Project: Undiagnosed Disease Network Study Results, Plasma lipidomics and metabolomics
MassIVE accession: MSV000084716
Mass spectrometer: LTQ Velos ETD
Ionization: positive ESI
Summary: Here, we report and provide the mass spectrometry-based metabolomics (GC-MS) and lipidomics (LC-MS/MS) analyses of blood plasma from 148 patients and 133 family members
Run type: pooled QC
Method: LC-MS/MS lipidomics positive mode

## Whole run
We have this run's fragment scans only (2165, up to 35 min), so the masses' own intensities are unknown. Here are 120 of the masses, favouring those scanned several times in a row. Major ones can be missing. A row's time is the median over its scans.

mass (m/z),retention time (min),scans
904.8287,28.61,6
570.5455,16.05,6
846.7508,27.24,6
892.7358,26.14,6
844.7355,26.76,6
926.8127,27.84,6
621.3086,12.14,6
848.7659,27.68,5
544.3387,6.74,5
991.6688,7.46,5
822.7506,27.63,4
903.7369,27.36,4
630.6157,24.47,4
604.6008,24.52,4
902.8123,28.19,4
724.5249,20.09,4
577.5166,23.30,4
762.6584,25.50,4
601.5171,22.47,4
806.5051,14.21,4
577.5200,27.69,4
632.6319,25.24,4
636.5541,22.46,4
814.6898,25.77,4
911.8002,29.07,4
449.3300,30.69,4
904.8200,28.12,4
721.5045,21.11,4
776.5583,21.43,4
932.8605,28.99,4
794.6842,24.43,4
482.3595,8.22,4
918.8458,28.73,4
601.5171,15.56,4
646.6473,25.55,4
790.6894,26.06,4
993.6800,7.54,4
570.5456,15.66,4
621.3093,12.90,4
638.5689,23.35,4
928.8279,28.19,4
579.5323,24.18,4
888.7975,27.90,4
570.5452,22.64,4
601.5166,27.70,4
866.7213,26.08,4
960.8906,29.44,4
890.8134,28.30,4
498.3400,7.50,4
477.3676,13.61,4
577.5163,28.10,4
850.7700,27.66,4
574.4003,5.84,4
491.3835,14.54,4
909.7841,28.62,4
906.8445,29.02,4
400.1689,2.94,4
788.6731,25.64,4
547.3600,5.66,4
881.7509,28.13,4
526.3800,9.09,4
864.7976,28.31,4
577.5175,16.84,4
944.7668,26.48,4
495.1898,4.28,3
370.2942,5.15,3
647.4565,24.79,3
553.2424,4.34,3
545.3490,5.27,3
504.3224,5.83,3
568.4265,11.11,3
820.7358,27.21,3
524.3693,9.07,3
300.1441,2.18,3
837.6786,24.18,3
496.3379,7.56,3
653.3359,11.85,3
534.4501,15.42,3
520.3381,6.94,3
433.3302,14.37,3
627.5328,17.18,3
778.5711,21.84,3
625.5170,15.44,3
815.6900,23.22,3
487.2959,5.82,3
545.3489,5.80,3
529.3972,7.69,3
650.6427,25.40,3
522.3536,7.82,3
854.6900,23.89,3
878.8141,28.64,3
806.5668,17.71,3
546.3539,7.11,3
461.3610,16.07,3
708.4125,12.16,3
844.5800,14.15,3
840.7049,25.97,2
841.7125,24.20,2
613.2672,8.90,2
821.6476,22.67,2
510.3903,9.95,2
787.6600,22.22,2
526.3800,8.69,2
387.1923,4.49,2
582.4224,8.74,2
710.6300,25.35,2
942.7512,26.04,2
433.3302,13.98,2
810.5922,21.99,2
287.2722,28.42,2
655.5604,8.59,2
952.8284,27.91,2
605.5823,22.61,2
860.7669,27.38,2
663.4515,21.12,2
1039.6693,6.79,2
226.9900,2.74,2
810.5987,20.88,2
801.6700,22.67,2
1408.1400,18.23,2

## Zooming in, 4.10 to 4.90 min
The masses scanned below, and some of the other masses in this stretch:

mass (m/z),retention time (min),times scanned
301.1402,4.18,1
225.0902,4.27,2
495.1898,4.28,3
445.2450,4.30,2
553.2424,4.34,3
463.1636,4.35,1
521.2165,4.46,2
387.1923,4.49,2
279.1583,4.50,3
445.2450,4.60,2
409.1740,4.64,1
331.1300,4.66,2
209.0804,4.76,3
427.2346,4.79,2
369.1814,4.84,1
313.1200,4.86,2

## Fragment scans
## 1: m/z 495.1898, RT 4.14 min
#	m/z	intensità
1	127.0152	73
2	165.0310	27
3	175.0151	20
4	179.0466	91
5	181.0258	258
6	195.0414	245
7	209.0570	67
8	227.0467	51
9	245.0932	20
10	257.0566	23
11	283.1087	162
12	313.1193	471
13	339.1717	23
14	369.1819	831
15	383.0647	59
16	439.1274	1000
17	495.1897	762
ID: Neutral losses: C4H8 to 439.1274. Ranked ion formulas (unconfirmed): C21H37O9P2+, score 0.57. The first would be C21H36O9P2 as [M+H]+. Under C21H37O9P2+: fragment formulas: 439.1274 C17H29O9P2+, 383.0647 C13H21O9P2+, 369.1819 C19H30O5P+, 313.1193 C15H22O5P+, 283.1087 C14H20O4P+, 227.0467 C10H12O4P+, 209.0570 C7H14O5P+, 195.0414 C6H12O5P+, 181.0258 C5H10O5P+, 179.0466 C6H12O4P+, 127.0152 C2H8O4P+.

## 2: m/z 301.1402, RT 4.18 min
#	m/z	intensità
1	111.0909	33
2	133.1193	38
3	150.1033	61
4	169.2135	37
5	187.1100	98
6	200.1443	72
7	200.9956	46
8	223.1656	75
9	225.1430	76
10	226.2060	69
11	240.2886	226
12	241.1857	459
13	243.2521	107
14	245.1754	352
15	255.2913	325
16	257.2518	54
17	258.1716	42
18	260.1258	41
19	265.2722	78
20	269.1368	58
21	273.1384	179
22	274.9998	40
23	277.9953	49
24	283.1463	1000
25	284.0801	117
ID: Composition C16H22NaO4+; not identified further. This ion alone may not settle the call.

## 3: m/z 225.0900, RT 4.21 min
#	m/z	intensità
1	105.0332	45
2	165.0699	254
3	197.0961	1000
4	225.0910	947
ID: [M+H-H2O]+ of C15H14O3; best candidate, uncertain: methyl 2-hydroxy-2,2-diphenylacetate, COC(=O)C(O)(c1ccccc1)c1ccccc1.
Candidates for C15H14O3 [M+H-H2O]+, with the chance of each:
- 69% methyl 2-hydroxy-2,2-diphenylacetate, COC(=O)C(O)(c1ccccc1)c1ccccc1
- 31% not listed
Assigned peaks:
- m/z 105.0332 C7H5O+
- m/z 165.0699 C13H9+ (loss of C2H4O2)
- m/z 197.0961 C14H13O+ (loss of CO)
- m/z 225.0910 C15H13O2+ precursor

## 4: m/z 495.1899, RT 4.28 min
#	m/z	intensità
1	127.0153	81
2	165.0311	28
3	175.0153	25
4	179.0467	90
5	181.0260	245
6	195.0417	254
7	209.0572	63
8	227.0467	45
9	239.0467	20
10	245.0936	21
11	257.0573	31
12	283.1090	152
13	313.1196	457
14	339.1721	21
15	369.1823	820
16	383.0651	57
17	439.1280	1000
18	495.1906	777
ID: Neutral losses: C4H8 to 439.1280. Ranked ion formulas (unconfirmed): C21H37O9P2+, score 0.61. The first would be C21H36O9P2 as [M+H]+. Under C21H37O9P2+: assigned ions: 439.1280 C17H29O9P2+, 383.0651 C13H21O9P2+, 369.1823 C19H30O5P+, 313.1196 C15H22O5P+, 283.1090 C14H20O4P+, 227.0467 C10H12O4P+, 209.0572 C7H14O5P+, 195.0417 C6H12O5P+, 181.0260 C5H10O5P+, 179.0467 C6H12O4P+, 127.0153 C2H8O4P+.

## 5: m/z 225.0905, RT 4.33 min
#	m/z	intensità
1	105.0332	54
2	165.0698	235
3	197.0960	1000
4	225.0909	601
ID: [M+H-H2O]+ of C15H14O3; best candidate, uncertain: methyl 2-hydroxy-2,2-diphenylacetate, COC(=O)C(O)(c1ccccc1)c1ccccc1.
Candidates for C15H14O3 [M+H-H2O]+, with the chance of each:
- 69% methyl 2-hydroxy-2,2-diphenylacetate, COC(=O)C(O)(c1ccccc1)c1ccccc1
- 31% not listed
Assigned peaks:
- m/z 105.0332 C7H5O+
- m/z 165.0698 C13H9+ (loss of C2H4O2)
- m/z 197.0960 C14H13O+ (loss of CO)
- m/z 225.0909 C15H13O2+ precursor

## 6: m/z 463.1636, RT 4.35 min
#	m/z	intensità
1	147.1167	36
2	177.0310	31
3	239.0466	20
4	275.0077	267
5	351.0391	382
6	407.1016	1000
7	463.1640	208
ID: Neutral losses: C4H8 to 407.1016. Ranked ion formulas (unconfirmed): C21H27N4O6S+, score 0.16.

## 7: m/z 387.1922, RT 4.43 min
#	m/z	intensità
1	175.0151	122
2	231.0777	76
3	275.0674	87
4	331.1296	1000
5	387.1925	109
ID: Neutral losses: C4H8 to 331.1296. Ranked ion formulas (unconfirmed): C19H32O6P+, score 0.43. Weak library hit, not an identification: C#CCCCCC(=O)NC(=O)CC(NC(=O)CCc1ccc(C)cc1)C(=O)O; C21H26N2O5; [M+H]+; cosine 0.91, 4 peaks.

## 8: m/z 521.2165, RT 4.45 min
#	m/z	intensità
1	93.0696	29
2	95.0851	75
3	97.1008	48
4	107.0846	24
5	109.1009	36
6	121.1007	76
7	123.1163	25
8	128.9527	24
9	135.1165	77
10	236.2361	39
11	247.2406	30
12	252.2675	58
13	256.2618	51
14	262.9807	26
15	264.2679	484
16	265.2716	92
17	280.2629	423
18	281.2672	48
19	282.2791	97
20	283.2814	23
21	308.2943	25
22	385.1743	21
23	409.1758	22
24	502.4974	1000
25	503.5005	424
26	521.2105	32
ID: Fragments with one fitting formula: 135.1165 C10H15+, 121.1007 C9H13+, 95.0851 C7H11+.

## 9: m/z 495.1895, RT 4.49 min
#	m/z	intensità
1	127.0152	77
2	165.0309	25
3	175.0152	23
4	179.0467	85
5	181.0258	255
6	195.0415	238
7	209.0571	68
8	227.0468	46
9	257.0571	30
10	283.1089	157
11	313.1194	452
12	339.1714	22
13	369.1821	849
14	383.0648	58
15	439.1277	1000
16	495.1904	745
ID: Neutral losses: C4H8 to 439.1277. Ranked ion formulas (unconfirmed): C21H37O9P2+, score 0.65. The first would be C21H36O9P2 as [M+H]+. Under C21H37O9P2+: assigned ions: 439.1277 C17H29O9P2+, 383.0648 C13H21O9P2+, 369.1821 C19H30O5P+, 313.1194 C15H22O5P+, 283.1089 C14H20O4P+, 227.0468 C10H12O4P+, 209.0571 C7H14O5P+, 195.0415 C6H12O5P+, 181.0258 C5H10O5P+, 179.0467 C6H12O4P+, 127.0152 C2H8O4P+.

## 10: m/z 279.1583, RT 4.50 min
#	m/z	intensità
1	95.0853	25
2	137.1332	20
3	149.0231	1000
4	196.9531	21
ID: Tentatively Dibutyl phthalate, CCCCOC(=O)c1ccccc1C(=O)OCCCC or a related isomer (C16H22O4, [M+H]+). Class: Benzene and substituted derivatives.
Assigned peaks:
- m/z 149.0231 C8H5O3+

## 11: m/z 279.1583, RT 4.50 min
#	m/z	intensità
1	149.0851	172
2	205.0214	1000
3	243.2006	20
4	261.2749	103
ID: Composition C16H23O4+; not identified further. A better scan would help confirm this. Much of the strong signal is not assigned to this ion.

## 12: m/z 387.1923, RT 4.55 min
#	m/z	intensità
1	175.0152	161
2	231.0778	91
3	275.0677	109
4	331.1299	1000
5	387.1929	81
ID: Neutral losses: C4H8 to 331.1299. Ranked ion formulas (unconfirmed): C19H32O6P+, score 0.36.

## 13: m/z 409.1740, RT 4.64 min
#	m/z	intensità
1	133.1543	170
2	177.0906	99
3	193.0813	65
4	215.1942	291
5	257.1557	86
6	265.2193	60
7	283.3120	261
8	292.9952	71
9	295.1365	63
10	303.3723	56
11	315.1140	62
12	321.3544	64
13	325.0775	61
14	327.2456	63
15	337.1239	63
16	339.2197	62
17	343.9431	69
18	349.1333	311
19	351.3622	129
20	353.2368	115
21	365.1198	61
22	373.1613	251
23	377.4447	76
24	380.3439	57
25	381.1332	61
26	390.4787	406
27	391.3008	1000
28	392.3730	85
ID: Best ion formula, uncertain: C23H25N2O5+. A better scan would help confirm this.

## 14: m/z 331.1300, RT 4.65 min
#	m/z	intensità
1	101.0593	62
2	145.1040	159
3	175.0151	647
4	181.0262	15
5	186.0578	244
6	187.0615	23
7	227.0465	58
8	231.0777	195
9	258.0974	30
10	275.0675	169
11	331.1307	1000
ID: Best ion formula, uncertain: C18H15N6O+. Possibly formed in the source.

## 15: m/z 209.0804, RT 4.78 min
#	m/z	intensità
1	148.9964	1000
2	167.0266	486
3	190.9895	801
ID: Composition C11H13O4+; not identified further. A better scan would help confirm this. Much of the strong signal is not assigned to this ion.

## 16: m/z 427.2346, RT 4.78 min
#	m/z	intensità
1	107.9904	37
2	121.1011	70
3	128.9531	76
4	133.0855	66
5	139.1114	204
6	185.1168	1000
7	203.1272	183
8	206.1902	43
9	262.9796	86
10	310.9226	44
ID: Fragments with one fitting formula: 139.1114 C9H15O+, 121.1011 C9H13+.

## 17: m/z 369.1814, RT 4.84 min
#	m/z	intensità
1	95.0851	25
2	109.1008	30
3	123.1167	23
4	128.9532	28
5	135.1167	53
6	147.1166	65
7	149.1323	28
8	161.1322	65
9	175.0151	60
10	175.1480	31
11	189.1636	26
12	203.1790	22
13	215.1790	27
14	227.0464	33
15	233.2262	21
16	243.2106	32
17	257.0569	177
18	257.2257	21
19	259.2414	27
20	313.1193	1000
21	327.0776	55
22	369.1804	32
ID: Best ion formula, uncertain: C21H25N2O4+. A better scan would help confirm this.

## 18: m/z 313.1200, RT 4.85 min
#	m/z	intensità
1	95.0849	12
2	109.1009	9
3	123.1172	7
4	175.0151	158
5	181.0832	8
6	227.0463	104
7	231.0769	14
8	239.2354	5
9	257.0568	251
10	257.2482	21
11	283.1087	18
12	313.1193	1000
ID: Neutral losses: C4H8 to 257.0568. Ranked ion formulas (unconfirmed): C15H22O5P+, score 0.14.

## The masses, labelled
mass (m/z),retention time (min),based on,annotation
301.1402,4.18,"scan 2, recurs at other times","probably C16H22NaO4+ (perhaps background, or a peak's tail)"
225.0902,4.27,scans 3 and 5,"tentatively methyl 2-hydroxy-2,2-diphenylacetate, C15H14O3 [M+H-H2O]+"
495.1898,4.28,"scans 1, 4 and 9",unknown
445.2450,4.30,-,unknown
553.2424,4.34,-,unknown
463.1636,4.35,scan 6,unknown
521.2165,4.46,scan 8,unknown
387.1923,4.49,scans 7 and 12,unknown
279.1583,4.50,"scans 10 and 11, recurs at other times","tentatively Dibutyl phthalate or an isomer, C16H22O4 [M+H]+, usually a lab contaminant (perhaps background, or a peak's tail)"
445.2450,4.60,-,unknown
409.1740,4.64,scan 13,tentatively C23H25N2O5+
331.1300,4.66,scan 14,tentatively C18H15N6O+
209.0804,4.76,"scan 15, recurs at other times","probably C11H13O4+ (the spectrum may be mixed) (perhaps background, or a peak's tail)"
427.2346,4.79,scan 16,unknown
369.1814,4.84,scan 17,tentatively C21H25N2O4+
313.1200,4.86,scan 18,unknown